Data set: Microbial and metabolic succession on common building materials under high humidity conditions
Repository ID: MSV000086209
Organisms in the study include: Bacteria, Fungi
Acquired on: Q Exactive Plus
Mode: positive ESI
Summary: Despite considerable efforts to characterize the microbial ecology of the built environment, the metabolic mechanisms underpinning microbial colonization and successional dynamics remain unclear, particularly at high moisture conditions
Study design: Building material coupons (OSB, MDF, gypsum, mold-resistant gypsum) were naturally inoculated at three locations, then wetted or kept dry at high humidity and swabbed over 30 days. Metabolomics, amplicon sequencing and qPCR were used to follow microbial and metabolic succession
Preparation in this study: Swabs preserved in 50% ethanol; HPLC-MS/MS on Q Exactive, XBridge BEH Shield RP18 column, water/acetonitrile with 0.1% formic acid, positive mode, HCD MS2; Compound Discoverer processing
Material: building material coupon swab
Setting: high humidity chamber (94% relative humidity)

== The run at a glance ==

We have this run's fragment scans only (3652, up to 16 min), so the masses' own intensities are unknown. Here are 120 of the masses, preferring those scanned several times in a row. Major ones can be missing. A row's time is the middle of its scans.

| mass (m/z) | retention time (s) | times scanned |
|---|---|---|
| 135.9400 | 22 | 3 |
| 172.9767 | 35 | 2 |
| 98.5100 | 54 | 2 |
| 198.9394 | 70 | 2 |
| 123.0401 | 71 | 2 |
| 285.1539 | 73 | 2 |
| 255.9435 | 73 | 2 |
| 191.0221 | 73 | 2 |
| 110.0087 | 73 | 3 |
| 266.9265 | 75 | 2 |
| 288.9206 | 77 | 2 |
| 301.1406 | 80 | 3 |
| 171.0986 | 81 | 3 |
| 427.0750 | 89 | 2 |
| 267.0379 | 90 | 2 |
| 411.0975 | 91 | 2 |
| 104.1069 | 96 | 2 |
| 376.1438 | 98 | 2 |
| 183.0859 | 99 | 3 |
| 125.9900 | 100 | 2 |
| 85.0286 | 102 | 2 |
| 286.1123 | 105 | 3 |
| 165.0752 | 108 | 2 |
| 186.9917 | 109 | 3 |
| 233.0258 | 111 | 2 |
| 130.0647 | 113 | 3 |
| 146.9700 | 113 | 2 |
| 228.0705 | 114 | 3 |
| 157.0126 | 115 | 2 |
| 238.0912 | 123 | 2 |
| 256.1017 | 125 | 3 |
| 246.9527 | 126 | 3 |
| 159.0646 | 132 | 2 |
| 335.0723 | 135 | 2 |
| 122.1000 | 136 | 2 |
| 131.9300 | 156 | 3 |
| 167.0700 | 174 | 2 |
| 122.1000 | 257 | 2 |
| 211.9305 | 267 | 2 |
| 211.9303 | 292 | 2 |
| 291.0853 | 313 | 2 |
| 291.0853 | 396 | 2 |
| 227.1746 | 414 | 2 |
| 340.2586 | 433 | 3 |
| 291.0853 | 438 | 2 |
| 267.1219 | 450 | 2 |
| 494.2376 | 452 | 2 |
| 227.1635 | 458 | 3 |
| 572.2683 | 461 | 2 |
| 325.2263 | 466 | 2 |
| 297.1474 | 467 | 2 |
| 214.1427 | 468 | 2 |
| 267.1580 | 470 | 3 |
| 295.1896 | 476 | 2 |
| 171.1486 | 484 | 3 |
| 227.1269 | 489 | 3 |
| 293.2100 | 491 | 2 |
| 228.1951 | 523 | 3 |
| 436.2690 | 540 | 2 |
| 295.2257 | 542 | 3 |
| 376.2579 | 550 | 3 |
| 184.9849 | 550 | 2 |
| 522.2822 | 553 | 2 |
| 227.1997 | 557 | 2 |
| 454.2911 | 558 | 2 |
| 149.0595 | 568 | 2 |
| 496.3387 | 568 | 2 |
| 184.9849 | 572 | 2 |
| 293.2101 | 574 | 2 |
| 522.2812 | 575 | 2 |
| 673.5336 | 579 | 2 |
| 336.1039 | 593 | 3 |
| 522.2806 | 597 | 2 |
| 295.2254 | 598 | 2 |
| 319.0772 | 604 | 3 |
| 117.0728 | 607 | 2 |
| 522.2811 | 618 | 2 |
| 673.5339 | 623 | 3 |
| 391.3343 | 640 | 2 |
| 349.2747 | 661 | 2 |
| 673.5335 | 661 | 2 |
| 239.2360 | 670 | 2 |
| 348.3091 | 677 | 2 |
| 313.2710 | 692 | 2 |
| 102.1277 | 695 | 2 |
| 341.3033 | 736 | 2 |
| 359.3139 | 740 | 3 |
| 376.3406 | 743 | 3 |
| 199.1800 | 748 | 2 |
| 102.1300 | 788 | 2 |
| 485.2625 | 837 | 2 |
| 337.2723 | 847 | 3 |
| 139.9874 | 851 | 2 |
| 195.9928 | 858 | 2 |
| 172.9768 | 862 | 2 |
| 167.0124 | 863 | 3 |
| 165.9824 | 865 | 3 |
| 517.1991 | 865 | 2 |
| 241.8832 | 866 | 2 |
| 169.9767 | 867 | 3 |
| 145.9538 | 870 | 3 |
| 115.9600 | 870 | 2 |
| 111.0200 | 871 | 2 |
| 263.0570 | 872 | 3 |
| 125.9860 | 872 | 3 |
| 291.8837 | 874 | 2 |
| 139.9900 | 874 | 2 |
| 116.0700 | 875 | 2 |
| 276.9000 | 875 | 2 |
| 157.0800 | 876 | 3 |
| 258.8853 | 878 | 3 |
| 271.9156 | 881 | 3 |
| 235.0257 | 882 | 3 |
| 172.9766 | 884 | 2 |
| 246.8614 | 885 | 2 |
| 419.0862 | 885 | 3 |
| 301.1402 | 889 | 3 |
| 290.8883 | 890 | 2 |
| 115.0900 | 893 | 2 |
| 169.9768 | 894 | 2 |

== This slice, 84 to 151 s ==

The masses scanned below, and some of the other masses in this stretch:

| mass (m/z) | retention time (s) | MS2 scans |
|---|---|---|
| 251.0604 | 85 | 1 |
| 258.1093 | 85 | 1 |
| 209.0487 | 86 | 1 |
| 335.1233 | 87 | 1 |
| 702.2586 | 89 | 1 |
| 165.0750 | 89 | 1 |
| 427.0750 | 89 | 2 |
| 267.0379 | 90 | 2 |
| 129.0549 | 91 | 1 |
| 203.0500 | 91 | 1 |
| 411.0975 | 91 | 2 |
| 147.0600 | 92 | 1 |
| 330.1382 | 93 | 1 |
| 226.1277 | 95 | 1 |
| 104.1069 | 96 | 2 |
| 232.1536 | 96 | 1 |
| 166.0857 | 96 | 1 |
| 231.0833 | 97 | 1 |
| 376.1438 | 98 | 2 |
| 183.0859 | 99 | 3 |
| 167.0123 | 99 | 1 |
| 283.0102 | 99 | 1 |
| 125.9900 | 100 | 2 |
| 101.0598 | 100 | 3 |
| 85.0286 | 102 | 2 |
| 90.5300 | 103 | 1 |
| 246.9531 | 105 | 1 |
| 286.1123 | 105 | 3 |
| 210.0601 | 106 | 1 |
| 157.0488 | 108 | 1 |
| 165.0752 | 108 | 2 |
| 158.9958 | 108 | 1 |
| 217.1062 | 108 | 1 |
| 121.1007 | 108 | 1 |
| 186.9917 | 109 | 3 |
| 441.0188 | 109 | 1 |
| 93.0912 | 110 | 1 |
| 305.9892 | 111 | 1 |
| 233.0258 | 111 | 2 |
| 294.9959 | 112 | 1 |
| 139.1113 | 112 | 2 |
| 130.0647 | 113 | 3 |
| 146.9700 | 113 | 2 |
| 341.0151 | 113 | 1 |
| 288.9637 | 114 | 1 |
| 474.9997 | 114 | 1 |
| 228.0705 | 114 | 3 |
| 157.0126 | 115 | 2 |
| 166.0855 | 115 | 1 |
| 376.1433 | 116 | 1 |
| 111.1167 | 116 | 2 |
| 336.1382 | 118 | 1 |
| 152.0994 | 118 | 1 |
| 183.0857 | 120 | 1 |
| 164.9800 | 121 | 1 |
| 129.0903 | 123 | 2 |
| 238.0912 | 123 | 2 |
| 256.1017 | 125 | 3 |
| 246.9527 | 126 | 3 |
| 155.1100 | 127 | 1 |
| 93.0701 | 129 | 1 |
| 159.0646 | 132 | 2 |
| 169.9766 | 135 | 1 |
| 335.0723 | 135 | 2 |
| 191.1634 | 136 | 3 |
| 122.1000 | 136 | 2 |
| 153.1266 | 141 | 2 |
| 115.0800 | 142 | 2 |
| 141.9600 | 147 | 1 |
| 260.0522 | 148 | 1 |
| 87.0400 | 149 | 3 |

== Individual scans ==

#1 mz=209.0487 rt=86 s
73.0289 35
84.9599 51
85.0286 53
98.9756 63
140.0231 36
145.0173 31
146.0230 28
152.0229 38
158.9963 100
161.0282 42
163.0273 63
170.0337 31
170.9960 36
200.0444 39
Small ions: 85.0286 C4H5O2+, 73.0289 C3H5O2+. No formula scored well. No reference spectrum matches.

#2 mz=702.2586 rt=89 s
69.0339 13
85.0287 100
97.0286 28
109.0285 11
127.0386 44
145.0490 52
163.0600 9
Formula candidates: C31H44NO17+, score 0.54. If right, neutral C31H40O17, [M+NH4]+. Under C31H44NO17+: assigned ions: 163.0600 C6H11O5+, 145.0490 C6H9O4+, 127.0386 C6H7O3+, 109.0285 C6H5O2+, 97.0286 C5H5O2+, 85.0287 C4H5O2+, 69.0339 C4H5O+. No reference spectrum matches.

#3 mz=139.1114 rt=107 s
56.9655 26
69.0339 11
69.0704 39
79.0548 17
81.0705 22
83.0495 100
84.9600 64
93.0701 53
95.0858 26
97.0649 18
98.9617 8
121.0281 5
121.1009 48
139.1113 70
Ion formula C9H15O+; adduct and structure open.
Candidates for C9H14O [M+H]+, with the chance of each: Trans,cis-2,6-Nonadienal, CCC=CCCC=CC=O, p=0.14 | 7-methyloct-6-en-1-yn-3-ol, C#CC(O)CCC=C(C)C, p=0.05 | CC(C)C1C=CC(=O)CC1, p=0.05 | none of these, p=0.76
Peaks: 69.0339 C4H5O+ (C5H10 lost) | 69.0704 C5H9+ (C4H6O lost) | 79.0548 C6H7+ (C3H8O lost) | 81.0705 C6H9+ (C3H6O lost) | 83.0495 C5H7O+ (C4H8 lost) | 93.0701 C7H9+ (C2H6O lost) | 95.0858 C7H11+ (C2H4O lost) | 97.0649 C6H9O+ (C3H6 lost) | 121.1009 C9H13+ (H2O lost) | 139.1113 precursor

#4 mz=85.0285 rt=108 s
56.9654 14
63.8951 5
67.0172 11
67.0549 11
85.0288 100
Ion formula C4H5O2+; adduct and structure open. This scan alone may not settle the call.

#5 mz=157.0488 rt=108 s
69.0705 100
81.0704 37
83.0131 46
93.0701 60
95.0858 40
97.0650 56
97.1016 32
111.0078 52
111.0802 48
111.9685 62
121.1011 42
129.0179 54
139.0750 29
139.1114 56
Ion formula C7H9O4+; adduct and structure open. This scan alone may not settle the call.

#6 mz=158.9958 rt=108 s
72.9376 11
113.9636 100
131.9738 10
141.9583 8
Likely inorganic or metal-containing ion.

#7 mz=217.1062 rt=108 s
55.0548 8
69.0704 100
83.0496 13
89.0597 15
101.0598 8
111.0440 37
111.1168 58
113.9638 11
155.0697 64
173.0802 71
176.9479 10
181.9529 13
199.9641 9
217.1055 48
C10H17O5+; most likely C10H16O5 as [M+H]+. No structure assigned.
Peaks: 55.0548 C4H7+ (C6H10O5 lost) | 69.0704 C5H9+ (C5H8O5 lost) | 83.0496 C5H7O+ (C5H10O4 lost) | 89.0597 C4H9O2+ (C6H8O3 lost) | 101.0598 C5H9O2+ (C5H8O3 lost) | 111.0440 C6H7O2+ (C4H10O3 lost) | 111.1168 C8H15+ (C2H2O5 lost) | 155.0697 C8H11O3+ (C2H6O2 lost) | 173.0802 C8H13O4+ (C2H4O lost) | 217.1055 precursor

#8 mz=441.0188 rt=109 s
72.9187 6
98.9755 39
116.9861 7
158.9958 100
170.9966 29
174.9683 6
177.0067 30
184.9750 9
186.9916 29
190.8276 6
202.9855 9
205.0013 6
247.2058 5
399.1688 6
Formula candidates: C11H15N4O11P2+, score 0.29. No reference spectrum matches.

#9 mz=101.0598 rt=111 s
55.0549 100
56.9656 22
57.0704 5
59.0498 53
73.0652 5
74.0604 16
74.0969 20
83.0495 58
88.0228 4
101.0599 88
C5H9O2+; most likely C5H8O2 as [M+H]+. No structure assigned.
Candidates for C5H8O2 [M+H]+, with the chance of each: Acetylacetone, CC(=O)CC(C)=O, p=0.35 | 4-Oxopentanal, CC(=O)CCC=O, p=0.10 | Glutaraldehyde, O=CCCCC=O, p=0.09 | none of these, p=0.46
Peaks: 55.0549 C4H7+ (CH2O2 lost) | 57.0704 C4H9+ (CO2 lost) | 59.0498 C3H7O+ (C2H2O lost) | 73.0652 C4H9O+ (CO lost) | 83.0495 C5H7O+ (H2O lost) | 101.0599 precursor

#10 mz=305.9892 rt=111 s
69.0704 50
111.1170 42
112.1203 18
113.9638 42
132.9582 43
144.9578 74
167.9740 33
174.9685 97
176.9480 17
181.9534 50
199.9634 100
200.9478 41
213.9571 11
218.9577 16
Neutral losses: C5H7NO3 to 176.9480. Small ions: 69.0704 C5H9+. Formula candidates: C7H11NNaO7P2+, score 0.47. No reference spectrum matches.

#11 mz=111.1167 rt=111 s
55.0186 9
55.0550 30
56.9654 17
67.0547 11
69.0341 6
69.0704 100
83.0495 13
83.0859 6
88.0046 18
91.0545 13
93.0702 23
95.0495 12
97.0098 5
Ion formula C8H15+; adduct and structure open.
Peaks: 55.0550 C4H7+ (C4H8 lost) | 67.0547 C5H7+ (C3H8 lost) | 69.0704 C5H9+ (C3H6 lost) | 83.0859 C6H11+ (C2H4 lost)

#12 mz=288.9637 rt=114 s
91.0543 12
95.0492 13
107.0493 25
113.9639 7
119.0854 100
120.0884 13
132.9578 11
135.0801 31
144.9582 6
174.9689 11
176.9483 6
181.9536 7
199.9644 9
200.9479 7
No formula scored well. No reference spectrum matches.

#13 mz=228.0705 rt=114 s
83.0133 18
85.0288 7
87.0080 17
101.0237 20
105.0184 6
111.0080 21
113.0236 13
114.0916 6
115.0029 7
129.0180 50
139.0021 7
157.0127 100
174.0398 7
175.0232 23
C6H14NO8+; most likely C6H10O8 as [M+NH4]+. No structure assigned.
Peaks: 83.0133 C4H3O2+ | 85.0288 C4H5O2+ | 87.0080 C3H3O3+ | 101.0237 C4H5O3+ | 105.0184 C3H5O4+ (C3H9NO4 lost) | 111.0080 C5H3O3+ | 113.0236 C5H5O3+ | 115.0029 C4H3O4+ | 129.0180 C5H5O4+ | 157.0127 C6H5O5+ | 174.0398 C6H8NO5+ (3 H2O lost) | 175.0232 C6H7O6+ (2 H2O + NH3 lost)

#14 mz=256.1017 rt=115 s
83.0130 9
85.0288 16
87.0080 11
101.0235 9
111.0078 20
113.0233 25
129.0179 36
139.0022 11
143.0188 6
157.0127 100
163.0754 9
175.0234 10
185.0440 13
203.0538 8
C8H18NO8+; most likely C8H14O8 as [M+NH4]+. No structure assigned.
Peaks: 83.0130 C4H3O2+ | 85.0288 C4H5O2+ | 87.0080 C3H3O3+ | 101.0235 C4H5O3+ | 111.0078 C5H3O3+ | 113.0233 C5H5O3+ | 129.0179 C5H5O4+ | 157.0127 C6H5O5+ | 175.0234 C6H7O6+ | 185.0440 C8H9O5+ | 203.0538 C8H11O6+ (2 H2O + NH3 lost)

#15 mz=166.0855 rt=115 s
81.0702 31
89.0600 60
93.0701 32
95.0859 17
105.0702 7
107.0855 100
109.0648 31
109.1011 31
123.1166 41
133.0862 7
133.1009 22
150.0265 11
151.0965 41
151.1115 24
Ion formula C9H12NO2+; adduct and structure open.
Peaks: 81.0702 C6H9+ (C3H3NO2 lost) | 93.0701 C7H9+ (C2H3NO2 lost) | 95.0859 C7H11+ (C2HNO2 lost) | 105.0702 C8H9+ (CH3NO2 lost) | 107.0855 C8H11+ (CHNO2 lost) | 109.0648 C7H9O+ (C2H3NO lost)

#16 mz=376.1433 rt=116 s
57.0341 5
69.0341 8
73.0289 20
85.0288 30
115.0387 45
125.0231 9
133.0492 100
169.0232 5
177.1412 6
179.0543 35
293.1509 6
Neutral formula C12H22O12 ([M+NH4]+); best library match Lactobionic acid, SMILES O=C(O)C(O)C(O)C(OC1OC(CO)C(O)C(O)C1O)C(O)CO. A positional isomer or stereoisomer could give the same spectrum.
Peaks: 57.0341 C3H5O+ | 69.0341 C4H5O+ | 73.0289 C3H5O2+ | 85.0288 C4H5O2+ | 115.0387 C5H7O3+ | 125.0231 C6H5O3+ | 133.0492 C5H9O4+ | 179.0543 C6H11O6+ (C6H15NO6 lost)

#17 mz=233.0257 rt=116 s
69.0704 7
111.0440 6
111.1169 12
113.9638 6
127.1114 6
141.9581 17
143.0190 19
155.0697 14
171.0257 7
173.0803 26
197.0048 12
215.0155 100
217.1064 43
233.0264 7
Appears at about the same time as scan 13, and the two masses fit one molecule, C6H10O8, as [M+NH4]+ there and [M+Na]+ here. So this ion is probably C6H10NaO8+.
Candidates for C6H10O8 [M+Na]+, with the chance of each: Mucic acid, O=C(O)C(O)C(O)C(O)C(O)C(=O)O, p=0.41 | 2,3,4,5,6-pentahydroxyoxane-2-carboxylic acid, O=C(O)C1(O)OC(O)C(O)C(O)C1O, p=0.06 | 3,3,4,5,6-pentahydroxyoxane-2-carboxylic acid, O=C(O)C1OC(O)C(O)C(O)C1(O)O, p=0.05 | O=C(O)C1(O)OC1(O)C(O)C(O)CO, p=0.04 | none of these, p=0.44
Peaks: 171.0257 C5H8NaO5+ (CH2O3 lost) | 215.0155 C6H8NaO7+ (H2O lost) | 233.0264 precursor

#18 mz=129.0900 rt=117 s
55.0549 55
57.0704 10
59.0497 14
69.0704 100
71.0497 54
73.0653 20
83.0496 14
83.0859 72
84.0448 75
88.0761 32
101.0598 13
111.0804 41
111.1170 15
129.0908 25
C7H13O2+; most likely C7H12O2 as [M+H]+. No structure assigned.
Peaks: 55.0549 C4H7+ (C3H6O2 lost) | 57.0704 C4H9+ (C3H4O2 lost) | 59.0497 C3H7O+ (C4H6O lost) | 69.0704 C5H9+ (C2H4O2 lost) | 71.0497 C4H7O+ (C3H6O lost) | 73.0653 C4H9O+ (C3H4O lost) | 83.0496 C5H7O+ (C2H6O lost) | 83.0859 C6H11+ (CH2O2 lost) | 101.0598 C5H9O2+ (C2H4 lost) | 111.0804 C7H11O+ (H2O lost) | 129.0908 precursor

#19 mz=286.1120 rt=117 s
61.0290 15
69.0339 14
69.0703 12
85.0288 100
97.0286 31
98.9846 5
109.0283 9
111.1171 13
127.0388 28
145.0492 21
C9H20NO9+; most likely C9H16O9 as [M+NH4]+. No structure assigned.
Peaks: 61.0290 C2H5O2+ | 69.0339 C4H5O+ | 69.0703 C5H9+ | 85.0288 C4H5O2+ | 97.0286 C5H5O2+ | 109.0283 C6H5O2+ | 111.1171 C8H15+ (CH5NO9 lost) | 127.0388 C6H7O3+ | 145.0492 C6H9O4+

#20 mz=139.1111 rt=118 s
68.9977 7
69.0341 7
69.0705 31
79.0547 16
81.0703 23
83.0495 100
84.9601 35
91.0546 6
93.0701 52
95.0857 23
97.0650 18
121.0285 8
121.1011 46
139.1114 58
Ion formula C9H15O+; adduct and structure open.
Peaks: 69.0341 C4H5O+ (C5H10 lost) | 69.0705 C5H9+ (C4H6O lost) | 79.0547 C6H7+ (C3H8O lost) | 81.0703 C6H9+ (C3H6O lost) | 83.0495 C5H7O+ (C4H8 lost) | 91.0546 C7H7+ | 93.0701 C7H9+ (C2H6O lost) | 95.0857 C7H11+ (C2H4O lost) | 97.0650 C6H9O+ (C3H6 lost) | 121.1011 C9H13+ (H2O lost) | 139.1114 precursor

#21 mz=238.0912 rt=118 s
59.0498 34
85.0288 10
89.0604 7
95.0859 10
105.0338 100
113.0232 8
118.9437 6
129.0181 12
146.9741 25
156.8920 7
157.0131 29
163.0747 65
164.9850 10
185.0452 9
C8H16NO7+; most likely C8H12O7 as [M+NH4]+. No structure assigned.
Peaks: 59.0498 C3H7O+ (C5H9NO6 lost) | 85.0288 C4H5O2+ (C4H11NO5 lost) | 89.0604 C4H9O2+ (C4H7NO5 lost) | 95.0859 C7H11+ (CH5NO7 lost) | 105.0338 C7H5O+ | 113.0232 C5H5O3+ | 129.0181 C5H5O4+ | 157.0131 C6H5O5+ | 185.0452 C8H9O5+ (2 H2O + NH3 lost)

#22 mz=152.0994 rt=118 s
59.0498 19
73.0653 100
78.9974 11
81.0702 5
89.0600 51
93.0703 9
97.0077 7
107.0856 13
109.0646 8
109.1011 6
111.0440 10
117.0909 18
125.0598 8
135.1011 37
C6H15O4+; most likely C6H14O4 as [M+H]+. No structure assigned. What was isolated is the M+1 isotope of that ion.

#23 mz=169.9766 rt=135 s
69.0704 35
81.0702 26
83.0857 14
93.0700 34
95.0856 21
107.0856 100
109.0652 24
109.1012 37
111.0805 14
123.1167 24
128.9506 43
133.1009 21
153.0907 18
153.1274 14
No formula scored well. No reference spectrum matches.

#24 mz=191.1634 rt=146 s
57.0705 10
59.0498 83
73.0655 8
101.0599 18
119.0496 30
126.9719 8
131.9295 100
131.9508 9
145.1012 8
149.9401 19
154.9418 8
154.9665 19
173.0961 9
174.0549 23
C10H23O3+; most likely C10H22O3 as [M+H]+. No structure assigned. Much of the strong signal is not assigned to this ion.

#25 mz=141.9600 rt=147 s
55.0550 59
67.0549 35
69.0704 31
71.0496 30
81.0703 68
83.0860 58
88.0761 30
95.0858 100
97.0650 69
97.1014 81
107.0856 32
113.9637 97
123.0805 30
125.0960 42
No formula scored well. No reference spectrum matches.

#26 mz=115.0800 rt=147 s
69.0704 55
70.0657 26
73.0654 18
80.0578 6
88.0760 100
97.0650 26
No formula scored well. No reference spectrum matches.

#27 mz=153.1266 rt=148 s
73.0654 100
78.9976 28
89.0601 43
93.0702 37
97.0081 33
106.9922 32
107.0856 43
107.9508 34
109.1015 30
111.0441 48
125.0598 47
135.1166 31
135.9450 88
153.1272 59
C10H17O+; most likely C10H16O as [M+H]+. No structure assigned.

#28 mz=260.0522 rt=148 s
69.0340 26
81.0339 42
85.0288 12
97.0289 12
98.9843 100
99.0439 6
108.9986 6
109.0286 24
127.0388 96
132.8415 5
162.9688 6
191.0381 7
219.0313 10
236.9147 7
Ion formula probably C6H15NO8P+.
Peaks: 69.0340 C4H5O+ | 81.0339 C5H5O+ | 85.0288 C4H5O2+ | 97.0289 C5H5O2+ | 98.9843 H4O4P+ (C6H11NO4 lost) | 99.0439 C5H7O2+ | 109.0286 C6H5O2+ | 127.0388 C6H7O3+

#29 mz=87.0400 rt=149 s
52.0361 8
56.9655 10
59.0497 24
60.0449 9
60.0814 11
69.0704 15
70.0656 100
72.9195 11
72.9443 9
No formula scored well. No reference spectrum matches.

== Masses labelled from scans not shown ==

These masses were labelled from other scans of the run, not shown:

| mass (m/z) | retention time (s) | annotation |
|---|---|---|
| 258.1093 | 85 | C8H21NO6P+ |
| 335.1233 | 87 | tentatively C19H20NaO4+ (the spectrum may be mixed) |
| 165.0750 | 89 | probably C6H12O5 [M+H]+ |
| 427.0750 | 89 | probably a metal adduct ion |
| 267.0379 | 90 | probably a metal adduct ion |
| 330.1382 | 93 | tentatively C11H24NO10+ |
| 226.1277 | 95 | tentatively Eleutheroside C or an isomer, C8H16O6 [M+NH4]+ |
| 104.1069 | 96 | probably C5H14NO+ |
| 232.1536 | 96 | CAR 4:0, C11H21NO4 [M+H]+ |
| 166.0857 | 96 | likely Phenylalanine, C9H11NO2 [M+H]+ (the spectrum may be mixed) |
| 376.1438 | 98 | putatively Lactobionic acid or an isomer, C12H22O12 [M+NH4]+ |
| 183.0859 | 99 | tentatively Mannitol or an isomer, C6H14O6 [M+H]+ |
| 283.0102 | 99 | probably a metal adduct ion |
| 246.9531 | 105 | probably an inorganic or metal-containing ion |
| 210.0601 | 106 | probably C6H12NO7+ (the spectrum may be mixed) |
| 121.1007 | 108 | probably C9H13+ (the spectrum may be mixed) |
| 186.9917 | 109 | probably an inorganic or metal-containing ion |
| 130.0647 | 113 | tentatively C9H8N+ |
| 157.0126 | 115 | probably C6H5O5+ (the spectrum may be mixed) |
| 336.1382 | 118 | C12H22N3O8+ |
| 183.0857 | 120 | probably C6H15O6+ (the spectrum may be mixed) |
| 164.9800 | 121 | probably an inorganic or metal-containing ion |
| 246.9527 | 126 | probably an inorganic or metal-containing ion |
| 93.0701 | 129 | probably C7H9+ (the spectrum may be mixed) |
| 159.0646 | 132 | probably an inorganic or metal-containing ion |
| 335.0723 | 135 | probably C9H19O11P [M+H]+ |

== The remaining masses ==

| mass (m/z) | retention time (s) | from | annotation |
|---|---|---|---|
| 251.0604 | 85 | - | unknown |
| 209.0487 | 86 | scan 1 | unknown |
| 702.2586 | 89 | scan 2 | unknown |
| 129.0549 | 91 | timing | probably [M+H-2H2O]+ of the molecule that gives 165.0750 (C6H12O5) |
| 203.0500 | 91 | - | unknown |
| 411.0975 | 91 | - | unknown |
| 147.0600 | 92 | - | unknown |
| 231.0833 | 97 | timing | probably [M+Na]+ of the molecule that gives 226.1277 (tentatively Eleutheroside C or an isomer) |
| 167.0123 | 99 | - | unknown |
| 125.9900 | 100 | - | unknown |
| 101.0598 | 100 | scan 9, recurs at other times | probably C5H8O2 [M+H]+ (perhaps background, or a peak's tail) |
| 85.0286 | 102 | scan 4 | probably C4H5O2+ |
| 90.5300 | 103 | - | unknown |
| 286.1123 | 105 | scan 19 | probably C9H16O9 [M+NH4]+ |
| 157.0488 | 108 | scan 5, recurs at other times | probably C7H9O4+ (perhaps background, or a peak's tail) |
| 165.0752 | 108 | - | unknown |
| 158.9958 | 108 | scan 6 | probably an inorganic or metal-containing ion |
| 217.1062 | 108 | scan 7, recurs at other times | probably C10H16O5 [M+H]+ (perhaps background, or a peak's tail) |
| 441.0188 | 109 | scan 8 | unknown |
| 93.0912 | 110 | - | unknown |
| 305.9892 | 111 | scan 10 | unknown |
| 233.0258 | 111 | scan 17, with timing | probably [M+Na]+ of the molecule that gives 228.0705 (C6H10O8) |
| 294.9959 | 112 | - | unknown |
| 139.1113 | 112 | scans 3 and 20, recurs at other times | C9H15O+ (perhaps background, or a peak's tail) |
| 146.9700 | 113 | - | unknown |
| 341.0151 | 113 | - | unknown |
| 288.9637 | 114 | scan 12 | unknown |
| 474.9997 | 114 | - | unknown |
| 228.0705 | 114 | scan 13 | probably C6H10O8 [M+NH4]+ |
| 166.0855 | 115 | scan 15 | C9H12NO2+ |
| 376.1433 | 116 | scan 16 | putatively Lactobionic acid or an isomer, C12H22O12 [M+NH4]+ |
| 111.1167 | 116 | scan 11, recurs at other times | C8H15+ (perhaps background, or a peak's tail) |
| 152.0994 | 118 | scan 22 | perhaps an isotope peak of C6H15O4+ |
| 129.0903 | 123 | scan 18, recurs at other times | probably C7H12O2 [M+H]+ (perhaps background, or a peak's tail) |
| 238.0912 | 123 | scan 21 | probably C8H12O7 [M+NH4]+ |
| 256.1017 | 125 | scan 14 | probably C8H14O8 [M+NH4]+ |
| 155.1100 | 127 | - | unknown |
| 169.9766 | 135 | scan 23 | unknown |
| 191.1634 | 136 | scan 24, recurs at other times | probably C10H22O3 [M+H]+ (the spectrum may be mixed) (perhaps background, or a peak's tail) |
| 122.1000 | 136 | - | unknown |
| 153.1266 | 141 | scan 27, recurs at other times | probably C10H16O [M+H]+ (perhaps background, or a peak's tail) |
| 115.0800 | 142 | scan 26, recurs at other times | unknown (perhaps background, or a peak's tail) |
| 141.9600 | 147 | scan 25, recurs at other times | unknown (perhaps background, or a peak's tail) |
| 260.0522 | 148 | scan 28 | tentatively C6H15NO8P+ |
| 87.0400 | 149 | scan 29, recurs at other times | unknown (perhaps background, or a peak's tail) |

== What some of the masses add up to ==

- At 89 s, 2 masses probably come from one molecule, C6H12O5: 165.0750 [M+H]+ and 129.0549 [M+H-2H2O]+.
- At 95 s, 2 masses probably come from one molecule, tentatively Eleutheroside C or an isomer (C8H16O6): 226.1277 [M+NH4]+ and 231.0833 [M+Na]+.
- At 114 s, 2 masses probably come from one molecule, C6H10O8: 228.0705 [M+NH4]+ and 233.0258 [M+Na]+.